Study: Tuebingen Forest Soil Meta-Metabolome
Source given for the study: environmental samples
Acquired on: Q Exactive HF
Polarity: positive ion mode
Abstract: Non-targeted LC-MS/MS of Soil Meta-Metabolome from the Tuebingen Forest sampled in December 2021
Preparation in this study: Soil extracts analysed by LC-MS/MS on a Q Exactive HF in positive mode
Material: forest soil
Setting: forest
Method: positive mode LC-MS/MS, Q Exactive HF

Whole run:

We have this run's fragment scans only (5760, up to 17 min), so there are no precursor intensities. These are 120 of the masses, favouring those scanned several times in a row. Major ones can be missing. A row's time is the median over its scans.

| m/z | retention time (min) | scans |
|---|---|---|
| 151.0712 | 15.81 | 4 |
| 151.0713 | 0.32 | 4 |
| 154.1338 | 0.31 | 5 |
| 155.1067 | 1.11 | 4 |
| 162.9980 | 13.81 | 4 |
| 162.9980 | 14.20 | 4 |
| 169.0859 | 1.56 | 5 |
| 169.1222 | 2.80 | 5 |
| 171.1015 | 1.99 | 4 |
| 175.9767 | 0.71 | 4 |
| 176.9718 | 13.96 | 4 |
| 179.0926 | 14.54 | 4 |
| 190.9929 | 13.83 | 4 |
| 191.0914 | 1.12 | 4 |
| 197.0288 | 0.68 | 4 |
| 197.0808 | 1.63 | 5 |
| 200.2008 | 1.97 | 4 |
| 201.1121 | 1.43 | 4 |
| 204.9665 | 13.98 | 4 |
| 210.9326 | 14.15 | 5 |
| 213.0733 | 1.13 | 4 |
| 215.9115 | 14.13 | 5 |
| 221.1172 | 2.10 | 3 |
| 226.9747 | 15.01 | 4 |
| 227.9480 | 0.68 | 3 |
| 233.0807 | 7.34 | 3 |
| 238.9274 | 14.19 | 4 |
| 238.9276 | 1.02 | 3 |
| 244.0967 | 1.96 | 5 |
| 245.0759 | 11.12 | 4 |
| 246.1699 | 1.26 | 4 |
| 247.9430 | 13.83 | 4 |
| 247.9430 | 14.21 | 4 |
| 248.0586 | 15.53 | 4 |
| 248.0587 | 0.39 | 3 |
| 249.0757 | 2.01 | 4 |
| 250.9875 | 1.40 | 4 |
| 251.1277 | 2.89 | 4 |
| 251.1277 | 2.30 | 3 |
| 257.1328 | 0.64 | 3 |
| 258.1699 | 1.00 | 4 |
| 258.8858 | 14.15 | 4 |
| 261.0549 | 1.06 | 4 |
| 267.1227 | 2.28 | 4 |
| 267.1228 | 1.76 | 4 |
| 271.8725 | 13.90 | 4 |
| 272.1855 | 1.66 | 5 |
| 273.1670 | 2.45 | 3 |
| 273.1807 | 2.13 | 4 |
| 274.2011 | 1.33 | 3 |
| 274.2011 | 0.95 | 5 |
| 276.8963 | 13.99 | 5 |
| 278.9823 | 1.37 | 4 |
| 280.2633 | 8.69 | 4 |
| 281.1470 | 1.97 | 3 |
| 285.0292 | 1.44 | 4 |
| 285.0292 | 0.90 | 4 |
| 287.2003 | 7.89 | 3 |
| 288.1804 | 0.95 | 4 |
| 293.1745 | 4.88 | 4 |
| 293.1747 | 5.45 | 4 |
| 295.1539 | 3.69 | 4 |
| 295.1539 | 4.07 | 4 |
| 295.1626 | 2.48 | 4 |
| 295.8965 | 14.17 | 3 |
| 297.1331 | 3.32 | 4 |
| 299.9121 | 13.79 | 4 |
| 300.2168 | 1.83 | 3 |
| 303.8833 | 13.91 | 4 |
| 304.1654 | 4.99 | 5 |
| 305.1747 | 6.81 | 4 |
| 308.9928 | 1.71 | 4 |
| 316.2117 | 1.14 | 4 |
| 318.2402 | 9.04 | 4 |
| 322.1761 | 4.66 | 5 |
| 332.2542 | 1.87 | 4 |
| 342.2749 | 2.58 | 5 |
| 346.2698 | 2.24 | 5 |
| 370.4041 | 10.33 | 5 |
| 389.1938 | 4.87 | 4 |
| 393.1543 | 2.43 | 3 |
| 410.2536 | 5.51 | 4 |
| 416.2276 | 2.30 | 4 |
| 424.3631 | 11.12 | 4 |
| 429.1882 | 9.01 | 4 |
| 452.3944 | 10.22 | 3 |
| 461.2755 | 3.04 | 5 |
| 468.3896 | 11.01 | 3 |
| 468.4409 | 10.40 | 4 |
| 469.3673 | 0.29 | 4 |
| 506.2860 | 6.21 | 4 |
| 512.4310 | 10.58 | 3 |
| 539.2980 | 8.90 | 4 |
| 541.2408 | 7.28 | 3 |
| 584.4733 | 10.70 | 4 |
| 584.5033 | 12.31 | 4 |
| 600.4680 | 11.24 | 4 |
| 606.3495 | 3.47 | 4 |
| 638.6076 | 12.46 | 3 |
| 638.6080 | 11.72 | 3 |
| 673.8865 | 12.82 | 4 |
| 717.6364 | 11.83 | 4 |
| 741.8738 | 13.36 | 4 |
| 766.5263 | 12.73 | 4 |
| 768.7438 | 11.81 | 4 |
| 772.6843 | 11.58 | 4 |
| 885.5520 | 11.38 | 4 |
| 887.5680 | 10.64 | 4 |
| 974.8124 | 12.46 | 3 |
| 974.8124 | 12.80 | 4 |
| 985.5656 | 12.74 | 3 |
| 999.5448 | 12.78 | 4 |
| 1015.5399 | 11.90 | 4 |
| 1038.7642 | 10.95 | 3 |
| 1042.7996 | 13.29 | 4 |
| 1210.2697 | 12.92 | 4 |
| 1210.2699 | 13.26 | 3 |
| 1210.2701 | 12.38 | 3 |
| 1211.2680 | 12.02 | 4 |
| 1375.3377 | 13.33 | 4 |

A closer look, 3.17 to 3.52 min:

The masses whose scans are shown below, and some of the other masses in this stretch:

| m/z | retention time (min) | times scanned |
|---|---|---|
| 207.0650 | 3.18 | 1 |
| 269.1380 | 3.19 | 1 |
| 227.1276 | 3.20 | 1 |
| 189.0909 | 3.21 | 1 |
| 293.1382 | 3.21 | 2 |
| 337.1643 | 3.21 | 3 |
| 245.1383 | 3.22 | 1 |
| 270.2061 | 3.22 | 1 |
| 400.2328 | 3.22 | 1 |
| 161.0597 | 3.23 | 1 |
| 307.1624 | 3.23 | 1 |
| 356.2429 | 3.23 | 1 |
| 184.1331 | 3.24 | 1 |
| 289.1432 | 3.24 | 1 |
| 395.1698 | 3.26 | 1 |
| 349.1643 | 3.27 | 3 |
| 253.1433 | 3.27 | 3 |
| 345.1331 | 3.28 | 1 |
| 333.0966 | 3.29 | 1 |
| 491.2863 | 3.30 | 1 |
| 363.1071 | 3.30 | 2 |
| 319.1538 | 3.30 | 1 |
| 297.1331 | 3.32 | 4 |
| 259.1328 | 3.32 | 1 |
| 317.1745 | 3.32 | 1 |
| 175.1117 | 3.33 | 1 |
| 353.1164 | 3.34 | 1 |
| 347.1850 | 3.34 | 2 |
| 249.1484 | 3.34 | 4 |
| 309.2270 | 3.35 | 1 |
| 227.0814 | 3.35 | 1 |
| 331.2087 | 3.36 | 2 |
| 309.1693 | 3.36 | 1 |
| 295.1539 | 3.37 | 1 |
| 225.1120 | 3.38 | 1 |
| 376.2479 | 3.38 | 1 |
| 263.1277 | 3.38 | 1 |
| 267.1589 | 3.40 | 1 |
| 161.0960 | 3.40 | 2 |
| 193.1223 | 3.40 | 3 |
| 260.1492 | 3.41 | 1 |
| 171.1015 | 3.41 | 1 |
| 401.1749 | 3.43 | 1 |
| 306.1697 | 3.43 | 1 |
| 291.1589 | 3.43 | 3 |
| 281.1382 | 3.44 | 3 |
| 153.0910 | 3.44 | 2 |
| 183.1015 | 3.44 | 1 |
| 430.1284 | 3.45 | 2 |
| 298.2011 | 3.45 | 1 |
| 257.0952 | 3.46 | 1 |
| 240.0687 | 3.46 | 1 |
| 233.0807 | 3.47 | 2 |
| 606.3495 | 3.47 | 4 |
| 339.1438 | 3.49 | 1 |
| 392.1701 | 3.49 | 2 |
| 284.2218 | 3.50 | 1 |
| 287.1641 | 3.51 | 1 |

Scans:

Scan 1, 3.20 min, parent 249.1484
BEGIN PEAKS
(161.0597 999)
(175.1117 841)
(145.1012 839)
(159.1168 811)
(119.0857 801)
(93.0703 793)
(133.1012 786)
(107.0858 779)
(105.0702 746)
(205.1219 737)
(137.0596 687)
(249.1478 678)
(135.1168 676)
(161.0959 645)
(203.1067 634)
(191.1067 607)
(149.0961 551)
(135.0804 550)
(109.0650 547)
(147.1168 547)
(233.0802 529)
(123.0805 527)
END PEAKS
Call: Composition C15H21O3+; not identified further.
Fragment ions:
  93.0703 C7H9+ loss of C8H12O3
  105.0702 C8H9+ loss of C7H12O3
  107.0858 C8H11+ loss of C7H10O3
  109.0650 C7H9O+ loss of C8H12O2
  119.0857 C9H11+ loss of C6H10O3
  135.1168 C10H15+ loss of C5H6O3
  137.0596 C8H9O2+ loss of C7H12O
  147.1168 C11H15+ loss of C4H6O3
  161.0597 C10H9O2+ loss of C5H12O
  161.0959 C11H13O+ loss of C4H8O2
  175.1117 C12H15O+ loss of C3H6O2
  191.1067 C12H15O2+ loss of C3H6O
  203.1067 C13H15O2+ loss of C2H6O
  205.1219 C13H17O2+ loss of C2H4O
  249.1478 C15H21O3+ precursor

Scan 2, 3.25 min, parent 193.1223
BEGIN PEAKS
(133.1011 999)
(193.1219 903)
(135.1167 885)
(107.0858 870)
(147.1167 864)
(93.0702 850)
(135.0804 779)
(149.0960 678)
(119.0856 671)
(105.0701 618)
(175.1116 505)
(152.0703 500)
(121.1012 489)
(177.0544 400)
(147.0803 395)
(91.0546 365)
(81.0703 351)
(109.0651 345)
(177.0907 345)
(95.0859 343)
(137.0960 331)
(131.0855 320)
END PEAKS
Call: Composition C12H17O2+; not identified further.
Fragment ions:
  81.0703 C6H9+ loss of C6H8O2
  91.0546 C7H7+ loss of C5H10O2
  93.0702 C7H9+ loss of C5H8O2
  95.0859 C7H11+ loss of C5H6O2
  105.0701 C8H9+ loss of C4H8O2
  107.0858 C8H11+ loss of C4H6O2
  109.0651 C7H9O+ loss of C5H8O
  119.0856 C9H11+ loss of C3H6O2
  135.1167 C10H15+ loss of C2H2O2
  137.0960 C9H13O+ loss of C3H4O
  147.1167 C11H15+ loss of CH2O2
  175.1116 C12H15O+ loss of H2O
  177.0907 C11H13O2+ loss of CH4
  193.1219 C12H17O2+ precursor

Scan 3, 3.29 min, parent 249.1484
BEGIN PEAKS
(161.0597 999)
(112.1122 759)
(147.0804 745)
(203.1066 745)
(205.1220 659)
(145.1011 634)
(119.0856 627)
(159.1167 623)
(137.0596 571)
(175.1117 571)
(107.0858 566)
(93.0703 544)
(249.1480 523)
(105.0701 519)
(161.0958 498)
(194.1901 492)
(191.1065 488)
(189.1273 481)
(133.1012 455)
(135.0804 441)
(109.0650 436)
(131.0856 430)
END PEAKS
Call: Likely formula C15H20O3 ([M+H]+, ion C15H21O3+).
Fragment ions:
  93.0703 C7H9+ loss of C8H12O3
  105.0701 C8H9+ loss of C7H12O3
  107.0858 C8H11+ loss of C7H10O3
  109.0650 C7H9O+ loss of C8H12O2
  119.0856 C9H11+ loss of C6H10O3
  137.0596 C8H9O2+ loss of C7H12O
  161.0597 C10H9O2+ loss of C5H12O
  161.0958 C11H13O+ loss of C4H8O2
  175.1117 C12H15O+ loss of C3H6O2
  189.1273 C13H17O+ loss of C2H4O2
  191.1065 C12H15O2+ loss of C3H6O
  203.1066 C13H15O2+ loss of C2H6O
  205.1220 C13H17O2+ loss of C2H4O
  249.1480 C15H21O3+ precursor
Ranked candidates for C15H20O3 [M+H]+:
  Eremofortin B, CC(C)=C1CC2(C)C(=CC1=O)C1OC1C(O)C2C (in silico): 19%
  something else: 81%

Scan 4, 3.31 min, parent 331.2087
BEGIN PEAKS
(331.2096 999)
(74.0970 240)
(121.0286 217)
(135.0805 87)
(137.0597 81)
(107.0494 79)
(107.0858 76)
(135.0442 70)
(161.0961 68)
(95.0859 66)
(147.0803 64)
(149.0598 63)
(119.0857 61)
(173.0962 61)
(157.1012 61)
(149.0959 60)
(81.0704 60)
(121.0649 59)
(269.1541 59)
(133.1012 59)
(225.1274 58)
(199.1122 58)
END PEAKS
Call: Composition C15H32NaO6+; not identified further. This ion alone may not settle the call.

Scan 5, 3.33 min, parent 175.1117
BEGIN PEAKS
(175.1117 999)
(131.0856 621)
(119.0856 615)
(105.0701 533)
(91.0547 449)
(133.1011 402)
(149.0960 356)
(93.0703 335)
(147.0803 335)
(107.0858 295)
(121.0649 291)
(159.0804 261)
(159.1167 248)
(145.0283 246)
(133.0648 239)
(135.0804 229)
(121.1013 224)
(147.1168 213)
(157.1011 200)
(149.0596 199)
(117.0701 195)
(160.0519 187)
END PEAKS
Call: Composition C12H15O+; not identified further.
Fragment ions:
  91.0547 C7H7+ loss of C5H8O
  93.0703 C7H9+ loss of C5H6O
  105.0701 C8H9+ loss of C4H6O
  107.0858 C8H11+ loss of C4H4O
  117.0701 C9H9+ loss of C3H6O
  119.0856 C9H11+ loss of C3H4O
  121.0649 C8H9O+ loss of C4H6
  133.0648 C9H9O+ loss of C3H6
  147.1168 C11H15+ loss of CO
  157.1011 C12H13+ loss of H2O
  159.0804 C11H11O+ loss of CH4
  175.1117 C12H15O+ precursor

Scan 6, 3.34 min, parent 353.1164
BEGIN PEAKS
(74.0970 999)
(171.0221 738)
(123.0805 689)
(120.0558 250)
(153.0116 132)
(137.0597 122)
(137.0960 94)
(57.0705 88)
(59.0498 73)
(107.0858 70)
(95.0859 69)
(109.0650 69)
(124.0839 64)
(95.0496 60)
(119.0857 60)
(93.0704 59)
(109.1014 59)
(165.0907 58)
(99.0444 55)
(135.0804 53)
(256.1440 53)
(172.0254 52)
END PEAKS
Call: Candidate ion formulas, none certain: C16H21N2O5S+ 0.73. If right, neutral C16H20N2O5S, [M+H]+. Assuming C16H21N2O5S+: assigned ions: 171.0221 C6H7N2O2S+, 165.0907 C10H13O2+, 153.0116 C6H5N2OS+, 137.0960 C9H13O+, 137.0597 C8H9O2+, 119.0857 C9H11+, 109.1014 C8H13+, 109.0650 C7H9O+, 107.0858 C8H11+, 99.0444 C5H7O2+, 95.0859 C7H11+, 95.0496 C6H7O+, 93.0704 C7H9+, 74.0970 C4H12N+, 59.0498 C3H7O+, 57.0705 C4H9+.

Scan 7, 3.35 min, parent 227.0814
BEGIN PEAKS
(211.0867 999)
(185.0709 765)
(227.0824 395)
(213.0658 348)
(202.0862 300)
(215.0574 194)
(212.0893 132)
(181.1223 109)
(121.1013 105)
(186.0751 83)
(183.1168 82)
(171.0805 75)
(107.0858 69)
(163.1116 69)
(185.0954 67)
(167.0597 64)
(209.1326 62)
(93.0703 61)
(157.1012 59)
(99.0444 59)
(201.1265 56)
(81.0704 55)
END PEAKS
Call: Likely formula C13H10N2O2 ([M+H]+, ion C13H11N2O2+).

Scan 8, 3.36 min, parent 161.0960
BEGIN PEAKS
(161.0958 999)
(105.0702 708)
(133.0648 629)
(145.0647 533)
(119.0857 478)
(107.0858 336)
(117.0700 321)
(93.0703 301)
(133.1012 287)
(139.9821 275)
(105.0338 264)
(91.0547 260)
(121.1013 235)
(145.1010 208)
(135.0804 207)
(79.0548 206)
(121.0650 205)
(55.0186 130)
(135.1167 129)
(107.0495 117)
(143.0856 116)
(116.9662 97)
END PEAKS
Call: Composition C11H13O+; not identified further.
Fragment ions:
  55.0186 C3H3O+ loss of C8H10
  79.0548 C6H7+ loss of C5H6O
  91.0547 C7H7+ loss of C4H6O
  93.0703 C7H9+ loss of C4H4O
  105.0338 C7H5O+ loss of C4H8
  105.0702 C8H9+ loss of C3H4O
  107.0495 C7H7O+ loss of C4H6
  107.0858 C8H11+ loss of C3H2O
  117.0700 C9H9+ loss of C2H4O
  119.0857 C9H11+ loss of C2H2O
  121.0650 C8H9O+ loss of C3H4
  133.0648 C9H9O+ loss of C2H4
  143.0856 C11H11+ loss of H2O
  145.0647 C10H9O+ loss of CH4
  161.0958 C11H13O+ precursor

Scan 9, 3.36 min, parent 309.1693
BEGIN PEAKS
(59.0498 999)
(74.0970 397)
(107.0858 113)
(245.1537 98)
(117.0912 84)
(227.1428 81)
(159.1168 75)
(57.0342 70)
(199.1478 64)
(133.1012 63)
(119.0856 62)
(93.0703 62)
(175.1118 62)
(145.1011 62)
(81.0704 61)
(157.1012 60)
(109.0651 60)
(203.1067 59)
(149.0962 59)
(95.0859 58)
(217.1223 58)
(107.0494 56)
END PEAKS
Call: Likely formula C17H24O5 ([M+H]+, ion C17H25O5+).
Fragment ions:
  57.0342 C3H5O+
  59.0498 C3H7O+
  81.0704 C6H9+
  93.0703 C7H9+
  95.0859 C7H11+
  107.0494 C7H7O+
  107.0858 C8H11+
  109.0651 C7H9O+
  117.0912 C6H13O2+ loss of C11H12O3
  119.0856 C9H11+ loss of C8H14O5
  157.1012 C12H13+ loss of C5H12O5
  175.1118 C12H15O+ loss of C5H10O4
  199.1478 C15H19+ loss of C2H6O5
  203.1067 C13H15O2+ loss of C4H10O3
  217.1223 C14H17O2+ loss of C3H8O3
  227.1428 C16H19O+
  245.1537 C16H21O2+ loss of CH2O2 + H2O

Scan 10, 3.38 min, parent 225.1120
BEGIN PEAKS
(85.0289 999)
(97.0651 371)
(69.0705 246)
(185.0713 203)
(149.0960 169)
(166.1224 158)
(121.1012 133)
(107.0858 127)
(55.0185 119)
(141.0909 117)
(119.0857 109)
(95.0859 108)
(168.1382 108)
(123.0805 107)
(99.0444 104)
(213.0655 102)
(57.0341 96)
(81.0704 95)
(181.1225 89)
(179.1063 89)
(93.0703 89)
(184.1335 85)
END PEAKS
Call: Composition C12H17O4+; not identified further.
Fragment ions:
  55.0185 C3H3O+ loss of C9H14O3
  57.0341 C3H5O+ loss of C9H12O3
  69.0705 C5H9+ loss of C7H8O4
  81.0704 C6H9+ loss of C6H8O4
  85.0289 C4H5O2+ loss of C8H12O2
  93.0703 C7H9+ loss of C5H8O4
  95.0859 C7H11+ loss of C5H6O4
  97.0651 C6H9O+ loss of C6H8O3
  99.0444 C5H7O2+ loss of C7H10O2
  107.0858 C8H11+ loss of C4H6O4
  119.0857 C9H11+ loss of C3H6O4
  141.0909 C8H13O2+ loss of C4H4O2
  179.1063 C11H15O2+ loss of CH2O2
  181.1225 C11H17O2+ loss of CO2

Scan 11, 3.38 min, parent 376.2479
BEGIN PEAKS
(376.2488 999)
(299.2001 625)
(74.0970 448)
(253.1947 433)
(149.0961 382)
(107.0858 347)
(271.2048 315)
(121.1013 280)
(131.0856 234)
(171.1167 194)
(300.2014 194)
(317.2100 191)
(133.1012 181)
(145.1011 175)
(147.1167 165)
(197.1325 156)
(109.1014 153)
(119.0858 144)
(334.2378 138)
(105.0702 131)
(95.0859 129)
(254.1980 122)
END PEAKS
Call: Composition C22H34NO4+; not identified further.
Fragment ions:
  74.0970 C4H12N+
  95.0859 C7H11+
  105.0702 C8H9+
  107.0858 C8H11+
  109.1014 C8H13+
  119.0858 C9H11+
  147.1167 C11H15+
  171.1167 C13H15+
  197.1325 C15H17+ loss of C7H17NO4
  253.1947 C19H25+ loss of C3H9NO4
  334.2378 C20H32NO3+ loss of C2H2O
  376.2488 C22H34NO4+ precursor

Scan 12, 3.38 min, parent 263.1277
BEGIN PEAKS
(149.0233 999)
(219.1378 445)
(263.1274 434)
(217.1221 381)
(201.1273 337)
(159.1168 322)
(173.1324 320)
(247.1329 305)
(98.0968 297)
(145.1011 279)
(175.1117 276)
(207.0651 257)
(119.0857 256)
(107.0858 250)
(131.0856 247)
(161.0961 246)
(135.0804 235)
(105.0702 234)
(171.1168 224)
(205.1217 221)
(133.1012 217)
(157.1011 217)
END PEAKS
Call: Composition C15H19O4+; not identified further.
Fragment ions:
  105.0702 C8H9+ loss of C7H10O4
  107.0858 C8H11+ loss of C7H8O4
  119.0857 C9H11+ loss of C6H8O4
  149.0233 C8H5O3+ loss of C7H14O
  157.1011 C12H13+ loss of C3H6O4
  161.0961 C11H13O+ loss of C4H6O3
  171.1168 C13H15+ loss of C2H4O4
  173.1324 C13H17+ loss of C2H2O4
  175.1117 C12H15O+ loss of C3H4O3
  201.1273 C14H17O+ loss of CH2O3
  207.0651 C11H11O4+ loss of C4H8
  217.1221 C14H17O2+ loss of CH2O2
  219.1378 C14H19O2+ loss of CO2
  263.1274 C15H19O4+ precursor

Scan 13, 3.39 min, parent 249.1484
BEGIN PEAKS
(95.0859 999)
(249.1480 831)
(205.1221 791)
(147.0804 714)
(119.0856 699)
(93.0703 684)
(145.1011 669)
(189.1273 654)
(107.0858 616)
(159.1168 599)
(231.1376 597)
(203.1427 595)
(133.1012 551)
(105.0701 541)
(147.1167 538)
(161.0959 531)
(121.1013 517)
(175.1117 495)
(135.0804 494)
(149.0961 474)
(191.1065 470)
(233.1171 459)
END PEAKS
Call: Composition C15H21O3+; not identified further.
Fragment ions:
  93.0703 C7H9+ loss of C8H12O3
  95.0859 C7H11+ loss of C8H10O3
  105.0701 C8H9+ loss of C7H12O3
  107.0858 C8H11+ loss of C7H10O3
  119.0856 C9H11+ loss of C6H10O3
  147.1167 C11H15+ loss of C4H6O3
  161.0959 C11H13O+ loss of C4H8O2
  175.1117 C12H15O+ loss of C3H6O2
  189.1273 C13H17O+ loss of C2H4O2
  191.1065 C12H15O2+ loss of C3H6O
  203.1427 C14H19O+ loss of CH2O2
  205.1221 C13H17O2+ loss of C2H4O
  231.1376 C15H19O2+ loss of H2O
  233.1171 C14H17O3+ loss of CH4
  249.1480 C15H21O3+ precursor

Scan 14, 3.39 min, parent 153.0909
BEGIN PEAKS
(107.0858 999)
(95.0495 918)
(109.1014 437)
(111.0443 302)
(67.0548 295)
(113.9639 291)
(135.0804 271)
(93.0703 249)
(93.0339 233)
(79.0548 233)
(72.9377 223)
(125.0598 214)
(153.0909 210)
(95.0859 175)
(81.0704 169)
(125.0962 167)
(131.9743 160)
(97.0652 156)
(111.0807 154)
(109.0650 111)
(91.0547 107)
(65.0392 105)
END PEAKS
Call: Composition C9H13O2+; not identified further.
Fragment ions:
  65.0392 C5H5+ loss of C4H8O2
  67.0548 C5H7+ loss of C4H6O2
  79.0548 C6H7+ loss of C3H6O2
  81.0704 C6H9+ loss of C3H4O2
  91.0547 C7H7+ loss of C2H6O2
  93.0339 C6H5O+ loss of C3H8O
  93.0703 C7H9+ loss of C2H4O2
  95.0495 C6H7O+ loss of C3H6O
  95.0859 C7H11+ loss of C2H2O2
  97.0652 C6H9O+ loss of C3H4O
  107.0858 C8H11+ loss of CH2O2
  109.0650 C7H9O+ loss of C2H4O
  109.1014 C8H13+ loss of CO2
  111.0443 C6H7O2+ loss of C3H6
  111.0807 C7H11O+ loss of C2H2O
  125.0598 C7H9O2+ loss of C2H4
  125.0962 C8H13O+ loss of CO
  153.0909 C9H13O2+ precursor

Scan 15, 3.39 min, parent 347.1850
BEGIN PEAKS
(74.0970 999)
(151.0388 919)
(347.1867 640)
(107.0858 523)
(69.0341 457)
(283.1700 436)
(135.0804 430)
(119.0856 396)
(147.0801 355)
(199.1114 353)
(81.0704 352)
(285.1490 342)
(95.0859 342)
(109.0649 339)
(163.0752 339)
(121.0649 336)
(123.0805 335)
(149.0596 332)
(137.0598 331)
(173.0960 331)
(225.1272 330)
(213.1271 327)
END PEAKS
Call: Composition C20H27O5+; not identified further.
Fragment ions:
  69.0341 C4H5O+
  81.0704 C6H9+
  95.0859 C7H11+
  107.0858 C8H11+
  109.0649 C7H9O+
  119.0856 C9H11+
  121.0649 C8H9O+
  137.0598 C8H9O2+
  149.0596 C9H9O2+ loss of C11H18O3
  151.0388 C8H7O3+ loss of C12H20O2
  163.0752 C10H11O2+ loss of C10H16O3
  173.0960 C12H13O+ loss of C8H14O4
  199.1114 C14H15O+ loss of C6H12O4
  213.1271 C15H17O+ loss of C5H10O4
  225.1272 C16H17O+ loss of C4H10O4
  283.1700 C19H23O2+ loss of CH2O2 + H2O
  285.1490 C18H21O3+ loss of C2H6O2
  347.1867 C20H27O5+ precursor

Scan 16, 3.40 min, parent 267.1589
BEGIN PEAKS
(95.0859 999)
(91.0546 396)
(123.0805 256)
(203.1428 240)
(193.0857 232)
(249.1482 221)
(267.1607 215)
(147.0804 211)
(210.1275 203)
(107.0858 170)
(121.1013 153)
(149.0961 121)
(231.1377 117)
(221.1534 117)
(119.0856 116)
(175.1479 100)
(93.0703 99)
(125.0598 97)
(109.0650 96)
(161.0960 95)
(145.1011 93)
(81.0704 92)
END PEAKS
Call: Likely formula C15H22O4 ([M+H]+, ion C15H23O4+).
Fragment ions:
  81.0704 C6H9+ loss of C9H14O4
  91.0546 C7H7+ loss of C8H16O4
  93.0703 C7H9+ loss of C8H14O4
  95.0859 C7H11+ loss of C8H12O4
  107.0858 C8H11+ loss of C7H12O4
  109.0650 C7H9O+ loss of C8H14O3
  119.0856 C9H11+ loss of C6H12O4
  125.0598 C7H9O2+ loss of C8H14O2
  161.0960 C11H13O+ loss of C4H10O3
  175.1479 C13H19+ loss of C2H4O4
  193.0857 C11H13O3+ loss of C4H10O
  203.1428 C14H19O+ loss of CH2O2 + H2O
  221.1534 C14H21O2+ loss of CH2O2
  231.1377 C15H19O2+ loss of 2 H2O
  249.1482 C15H21O3+ loss of H2O
  267.1607 C15H23O4+ precursor

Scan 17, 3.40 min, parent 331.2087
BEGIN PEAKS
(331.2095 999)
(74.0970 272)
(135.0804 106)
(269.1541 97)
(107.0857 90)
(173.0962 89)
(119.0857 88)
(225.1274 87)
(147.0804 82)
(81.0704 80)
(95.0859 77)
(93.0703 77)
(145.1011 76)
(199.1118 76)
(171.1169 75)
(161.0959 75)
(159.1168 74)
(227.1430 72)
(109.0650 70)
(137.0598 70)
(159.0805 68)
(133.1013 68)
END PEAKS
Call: Likely formula C15H32O6 ([M+Na]+, ion C15H32NaO6+). This ion alone may not settle the call.
Fragment ions:
  81.0704 C6H9+
  93.0703 C7H9+
  95.0859 C7H11+
  107.0857 C8H11+
  109.0650 C7H9O+
  119.0857 C9H11+
  137.0598 C8H9O2+
  161.0959 C11H13O+
  171.1169 C13H15+
  331.2095 C15H32NaO6+ precursor

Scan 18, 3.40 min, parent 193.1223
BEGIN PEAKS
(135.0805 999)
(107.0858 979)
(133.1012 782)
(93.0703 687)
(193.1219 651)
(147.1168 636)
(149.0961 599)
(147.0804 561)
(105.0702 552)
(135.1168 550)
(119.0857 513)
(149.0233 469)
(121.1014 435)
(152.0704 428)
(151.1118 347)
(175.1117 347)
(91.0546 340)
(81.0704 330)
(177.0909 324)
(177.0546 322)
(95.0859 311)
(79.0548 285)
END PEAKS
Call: Likely formula C12H16O2 ([M+H]+, ion C12H17O2+).
Fragment ions:
  79.0548 C6H7+ loss of C6H10O2
  81.0704 C6H9+ loss of C6H8O2
  91.0546 C7H7+ loss of C5H10O2
  93.0703 C7H9+ loss of C5H8O2
  95.0859 C7H11+ loss of C5H6O2
  105.0702 C8H9+ loss of C4H8O2
  107.0858 C8H11+ loss of C4H6O2
  119.0857 C9H11+ loss of C3H6O2
  135.1168 C10H15+ loss of C2H2O2
  147.1168 C11H15+ loss of CH2O2
  151.1118 C10H15O+ loss of C2H2O
  175.1117 C12H15O+ loss of H2O
  177.0909 C11H13O2+ loss of CH4
  193.1219 C12H17O2+ precursor

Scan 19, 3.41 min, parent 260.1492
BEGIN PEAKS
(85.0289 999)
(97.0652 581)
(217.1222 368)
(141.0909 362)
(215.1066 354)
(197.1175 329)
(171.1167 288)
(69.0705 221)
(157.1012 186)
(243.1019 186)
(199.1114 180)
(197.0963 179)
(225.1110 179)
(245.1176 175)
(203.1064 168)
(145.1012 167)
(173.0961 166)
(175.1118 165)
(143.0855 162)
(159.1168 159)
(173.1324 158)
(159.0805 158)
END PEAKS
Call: Likely formula C12H18O5 ([M+NH4]+, ion C12H22NO5+). Likely class: Keto acids and derivatives.
Fragment ions:
  69.0705 C5H9+ loss of C7H13NO5
  85.0289 C4H5O2+ loss of C8H17NO3
  97.0652 C6H9O+ loss of C6H13NO4
  141.0909 C8H13O2+ loss of C4H9NO3
  143.0855 C11H11+
  159.0805 C11H11O+
  197.1175 C11H17O3+ loss of CH5NO2

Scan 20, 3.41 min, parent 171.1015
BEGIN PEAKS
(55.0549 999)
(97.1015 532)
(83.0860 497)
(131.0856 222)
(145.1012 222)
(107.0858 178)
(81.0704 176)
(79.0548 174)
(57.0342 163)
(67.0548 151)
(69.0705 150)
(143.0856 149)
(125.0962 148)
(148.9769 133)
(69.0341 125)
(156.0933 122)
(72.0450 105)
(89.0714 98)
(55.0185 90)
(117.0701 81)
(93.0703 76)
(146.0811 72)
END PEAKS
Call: Composition C9H15O3+; not identified further. Likely class: Lactones.
Fragment ions:
  55.0185 C3H3O+ loss of C6H12O2
  55.0549 C4H7+ loss of C5H8O3
  57.0342 C3H5O+ loss of C6H10O2
  67.0548 C5H7+ loss of C4H8O3
  69.0341 C4H5O+ loss of C5H10O2
  69.0705 C5H9+ loss of C4H6O3
  79.0548 C6H7+ loss of C3H8O3
  81.0704 C6H9+ loss of C3H6O3
  83.0860 C6H11+ loss of C3H4O3
  93.0703 C7H9+ loss of C2H6O3
  97.1015 C7H13+ loss of C2H2O3
  107.0858 C8H11+ loss of CH2O2 + H2O
  117.0701 C9H9+ loss of 3 H2O
  125.0962 C8H13O+ loss of CH2O2

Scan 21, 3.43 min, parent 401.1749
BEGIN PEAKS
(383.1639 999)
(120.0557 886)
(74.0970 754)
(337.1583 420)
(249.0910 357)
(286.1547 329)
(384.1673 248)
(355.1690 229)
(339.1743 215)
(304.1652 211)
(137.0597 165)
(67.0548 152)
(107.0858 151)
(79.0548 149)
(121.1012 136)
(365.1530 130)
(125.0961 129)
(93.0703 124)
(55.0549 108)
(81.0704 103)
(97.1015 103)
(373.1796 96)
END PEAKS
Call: Small ions: 125.0961 C8H13O+, 120.0557 C6H6N3+, 107.0858 C8H11+, 97.1015 C7H13+, 93.0703 C7H9+, 81.0704 C6H9+, 79.0548 C6H7+, 74.0970 C4H12N+, 67.0548 C5H7+.

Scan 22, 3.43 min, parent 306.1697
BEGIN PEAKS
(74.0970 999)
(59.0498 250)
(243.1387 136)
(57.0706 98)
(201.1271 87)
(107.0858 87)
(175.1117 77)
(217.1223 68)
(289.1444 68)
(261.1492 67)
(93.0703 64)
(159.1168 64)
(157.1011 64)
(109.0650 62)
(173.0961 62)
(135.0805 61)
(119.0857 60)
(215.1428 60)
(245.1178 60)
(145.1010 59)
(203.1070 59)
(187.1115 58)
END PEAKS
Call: Composition C17H24NO4+; not identified further.
Fragment ions:
  57.0706 C4H9+
  59.0498 C3H7O+
  93.0703 C7H9+
  107.0858 C8H11+ loss of C9H13NO4
  109.0650 C7H9O+ loss of C10H15NO3
  119.0857 C9H11+ loss of C8H13NO4
  157.1011 C12H13+ loss of C5H11NO4
  173.0961 C12H13O+ loss of C5H11NO3
  175.1117 C12H15O+ loss of C5H9NO3
  187.1115 C13H15O+ loss of C4H9NO3
  201.1271 C14H17O+ loss of C3H7NO3
  203.1070 C13H15O2+ loss of C4H9NO2
  215.1428 C15H19O+ loss of C2H5NO3
  217.1223 C14H17O2+ loss of C3H7NO2
  243.1387 C16H19O2+ loss of CH5NO2
  245.1178 C15H17O3+ loss of C2H7NO
  261.1492 C16H21O3+ loss of CH3NO
  289.1444 C17H21O4+ loss of NH3

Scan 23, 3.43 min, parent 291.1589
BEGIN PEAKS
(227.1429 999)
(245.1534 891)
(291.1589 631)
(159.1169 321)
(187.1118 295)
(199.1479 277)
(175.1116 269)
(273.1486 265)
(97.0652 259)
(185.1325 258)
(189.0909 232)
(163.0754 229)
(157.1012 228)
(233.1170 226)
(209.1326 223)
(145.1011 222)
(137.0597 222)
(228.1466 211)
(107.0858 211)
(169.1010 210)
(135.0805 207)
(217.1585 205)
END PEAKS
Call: Composition C17H23O4+; not identified further.
Fragment ions:
  97.0652 C6H9O+ loss of C11H14O3
  107.0858 C8H11+ loss of C9H12O4
  137.0597 C8H9O2+ loss of C9H14O2
  157.1012 C12H13+ loss of C5H10O4
  163.0754 C10H11O2+ loss of C7H12O2
  169.1010 C13H13+ loss of C4H10O4
  175.1116 C12H15O+ loss of C5H8O3
  185.1325 C14H17+ loss of C3H6O4
  187.1118 C13H15O+ loss of C4H8O3
  189.0909 C12H13O2+ loss of C5H10O2
  199.1479 C15H19+ loss of C2H4O4
  209.1326 C16H17+
  217.1585 C15H21O+ loss of C2H2O3
  227.1429 C16H19O+ loss of CH2O2 + H2O
  233.1170 C14H17O3+ loss of C3H6O
  245.1534 C16H21O2+ loss of CH2O2
  273.1486 C17H21O3+ loss of H2O
  291.1589 C17H23O4+ precursor

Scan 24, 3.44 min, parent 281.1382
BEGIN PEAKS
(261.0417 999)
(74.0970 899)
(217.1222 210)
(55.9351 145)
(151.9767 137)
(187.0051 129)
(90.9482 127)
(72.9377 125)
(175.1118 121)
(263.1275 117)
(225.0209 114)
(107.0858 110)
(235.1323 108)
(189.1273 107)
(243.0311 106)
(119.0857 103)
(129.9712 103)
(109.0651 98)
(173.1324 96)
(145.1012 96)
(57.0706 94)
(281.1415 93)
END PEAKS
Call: Likely formula C15H20O5 ([M+H]+, ion C15H21O5+). Much of the strong signal is not assigned to this ion.

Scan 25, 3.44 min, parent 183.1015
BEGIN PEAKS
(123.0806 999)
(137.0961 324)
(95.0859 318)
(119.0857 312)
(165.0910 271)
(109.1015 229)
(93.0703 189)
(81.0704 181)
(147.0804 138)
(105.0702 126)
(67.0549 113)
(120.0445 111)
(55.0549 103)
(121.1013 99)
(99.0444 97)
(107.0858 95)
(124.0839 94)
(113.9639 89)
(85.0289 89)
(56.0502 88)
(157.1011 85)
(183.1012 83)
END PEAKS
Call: Composition C10H15O3+; not identified further.
Fragment ions:
  55.0549 C4H7+ loss of C6H8O3
  67.0549 C5H7+ loss of C5H8O3
  81.0704 C6H9+ loss of C4H6O3
  85.0289 C4H5O2+ loss of C6H10O
  93.0703 C7H9+ loss of C3H6O3
  95.0859 C7H11+ loss of C3H4O3
  99.0444 C5H7O2+ loss of C5H8O
  105.0702 C8H9+ loss of C2H6O3
  107.0858 C8H11+ loss of C2H4O3
  109.1015 C8H13+ loss of C2H2O3
  119.0857 C9H11+ loss of CH2O2 + H2O
  137.0961 C9H13O+ loss of CH2O2
  165.0910 C10H13O2+ loss of H2O
  183.1012 C10H15O3+ precursor

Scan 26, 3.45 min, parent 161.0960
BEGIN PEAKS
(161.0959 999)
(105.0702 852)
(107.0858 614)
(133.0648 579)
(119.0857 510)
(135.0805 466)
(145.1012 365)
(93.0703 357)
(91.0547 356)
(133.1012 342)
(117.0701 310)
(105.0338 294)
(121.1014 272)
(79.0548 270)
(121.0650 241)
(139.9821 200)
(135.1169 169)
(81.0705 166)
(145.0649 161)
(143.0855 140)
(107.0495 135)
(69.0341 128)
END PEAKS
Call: Composition C11H13O+; not identified further.
Fragment ions:
  69.0341 C4H5O+ loss of C7H8
  79.0548 C6H7+ loss of C5H6O
  81.0705 C6H9+ loss of C5H4O
  91.0547 C7H7+ loss of C4H6O
  93.0703 C7H9+ loss of C4H4O
  105.0338 C7H5O+ loss of C4H8
  105.0702 C8H9+ loss of C3H4O
  107.0495 C7H7O+ loss of C4H6
  107.0858 C8H11+ loss of C3H2O
  117.0701 C9H9+ loss of C2H4O
  119.0857 C9H11+ loss of C2H2O
  121.0650 C8H9O+ loss of C3H4
  133.0648 C9H9O+ loss of C2H4
  143.0855 C11H11+ loss of H2O
  145.0649 C10H9O+ loss of CH4
  161.0959 C11H13O+ precursor

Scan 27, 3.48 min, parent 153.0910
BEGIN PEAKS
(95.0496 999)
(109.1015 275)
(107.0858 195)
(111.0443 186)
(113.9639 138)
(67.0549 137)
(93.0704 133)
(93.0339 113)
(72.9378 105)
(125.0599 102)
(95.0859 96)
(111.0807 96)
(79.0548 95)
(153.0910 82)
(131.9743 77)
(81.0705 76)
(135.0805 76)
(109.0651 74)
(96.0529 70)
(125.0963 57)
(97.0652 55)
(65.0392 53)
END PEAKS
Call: Composition C9H13O2+; not identified further.
Fragment ions:
  65.0392 C5H5+ loss of C4H8O2
  67.0549 C5H7+ loss of C4H6O2
  79.0548 C6H7+ loss of C3H6O2
  81.0705 C6H9+ loss of C3H4O2
  93.0339 C6H5O+ loss of C3H8O
  93.0704 C7H9+ loss of C2H4O2
  95.0496 C6H7O+ loss of C3H6O
  95.0859 C7H11+ loss of C2H2O2
  97.0652 C6H9O+ loss of C3H4O
  107.0858 C8H11+ loss of CH2O2
  109.0651 C7H9O+ loss of C2H4O
  109.1015 C8H13+ loss of CO2
  111.0443 C6H7O2+ loss of C3H6
  111.0807 C7H11O+ loss of C2H2O
  125.0599 C7H9O2+ loss of C2H4
  125.0963 C8H13O+ loss of CO
  153.0910 C9H13O2+ precursor

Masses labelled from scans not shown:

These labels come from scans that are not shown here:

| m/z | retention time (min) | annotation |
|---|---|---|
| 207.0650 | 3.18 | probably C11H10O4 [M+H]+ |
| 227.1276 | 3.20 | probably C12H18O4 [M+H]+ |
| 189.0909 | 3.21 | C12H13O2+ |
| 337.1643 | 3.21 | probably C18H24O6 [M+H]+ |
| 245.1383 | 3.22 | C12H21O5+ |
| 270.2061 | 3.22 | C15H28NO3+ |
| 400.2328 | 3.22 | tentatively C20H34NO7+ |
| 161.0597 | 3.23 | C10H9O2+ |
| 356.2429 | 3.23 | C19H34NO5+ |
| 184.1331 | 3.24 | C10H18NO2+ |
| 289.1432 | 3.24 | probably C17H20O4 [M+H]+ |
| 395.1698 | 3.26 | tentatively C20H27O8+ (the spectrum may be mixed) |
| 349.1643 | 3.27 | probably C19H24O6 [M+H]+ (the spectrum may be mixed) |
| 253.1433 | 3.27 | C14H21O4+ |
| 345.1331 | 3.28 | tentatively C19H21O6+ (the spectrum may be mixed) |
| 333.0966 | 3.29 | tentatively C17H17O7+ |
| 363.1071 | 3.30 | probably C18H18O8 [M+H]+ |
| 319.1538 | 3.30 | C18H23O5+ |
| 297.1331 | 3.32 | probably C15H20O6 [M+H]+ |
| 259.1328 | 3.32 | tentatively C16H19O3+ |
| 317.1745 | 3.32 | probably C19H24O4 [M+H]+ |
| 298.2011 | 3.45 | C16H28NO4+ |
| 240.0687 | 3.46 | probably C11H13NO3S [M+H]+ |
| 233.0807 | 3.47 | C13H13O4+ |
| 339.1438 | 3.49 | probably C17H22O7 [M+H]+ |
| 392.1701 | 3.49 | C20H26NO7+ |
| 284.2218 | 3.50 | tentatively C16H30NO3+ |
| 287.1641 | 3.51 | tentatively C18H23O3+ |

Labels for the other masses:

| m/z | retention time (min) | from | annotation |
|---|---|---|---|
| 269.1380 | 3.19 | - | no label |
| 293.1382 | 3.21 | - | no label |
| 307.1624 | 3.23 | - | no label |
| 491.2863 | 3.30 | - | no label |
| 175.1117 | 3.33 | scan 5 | C12H15O+ |
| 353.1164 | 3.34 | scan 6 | no label |
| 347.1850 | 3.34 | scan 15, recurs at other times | C20H27O5+ (perhaps background, or a peak's tail) |
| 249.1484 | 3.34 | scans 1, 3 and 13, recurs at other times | probably C15H20O3 [M+H]+ (perhaps background, or a peak's tail) |
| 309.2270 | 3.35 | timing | probably [M+H]+ of the molecule that gives 331.2087 (C15H32O6) |
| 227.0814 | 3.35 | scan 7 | probably C13H10N2O2 [M+H]+ |
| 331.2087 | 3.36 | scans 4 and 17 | probably C15H32O6 [M+Na]+ |
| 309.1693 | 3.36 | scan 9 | probably C17H24O5 [M+H]+ |
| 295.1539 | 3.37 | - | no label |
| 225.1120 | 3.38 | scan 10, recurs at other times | C12H17O4+ (perhaps background, or a peak's tail) |
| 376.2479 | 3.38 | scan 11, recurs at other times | C22H34NO4+ (perhaps background, or a peak's tail) |
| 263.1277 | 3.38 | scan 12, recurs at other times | C15H19O4+ (perhaps background, or a peak's tail) |
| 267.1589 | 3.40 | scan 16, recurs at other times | probably C15H22O4 [M+H]+ (perhaps background, or a peak's tail) |
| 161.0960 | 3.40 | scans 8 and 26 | C11H13O+ |
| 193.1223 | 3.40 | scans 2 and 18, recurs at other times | probably C12H16O2 [M+H]+ (perhaps background, or a peak's tail) |
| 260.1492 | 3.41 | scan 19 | probably C12H18O5 [M+NH4]+ |
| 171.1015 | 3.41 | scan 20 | C9H15O3+ |
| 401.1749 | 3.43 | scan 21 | no label |
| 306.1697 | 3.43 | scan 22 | C17H24NO4+ |
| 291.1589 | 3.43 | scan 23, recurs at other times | C17H23O4+ (perhaps background, or a peak's tail) |
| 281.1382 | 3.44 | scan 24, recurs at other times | probably C15H20O5 [M+H]+ (the spectrum may be mixed) (perhaps background, or a peak's tail) |
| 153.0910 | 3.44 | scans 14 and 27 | C9H13O2+ |
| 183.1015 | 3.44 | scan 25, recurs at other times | C10H15O3+ (perhaps background, or a peak's tail) |
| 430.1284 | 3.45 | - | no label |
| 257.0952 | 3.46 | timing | probably [M+NH4]+ of the molecule that gives 240.0687 (C11H13NO3S) |
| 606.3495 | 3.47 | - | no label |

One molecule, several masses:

- At 3.36 min, 2 masses probably come from one molecule, C15H32O6: 331.2087 [M+Na]+ and 309.2270 [M+H]+.
- At 3.46 min, 2 masses probably come from one molecule, C11H13NO3S: 240.0687 [M+H]+ and 257.0952 [M+NH4]+.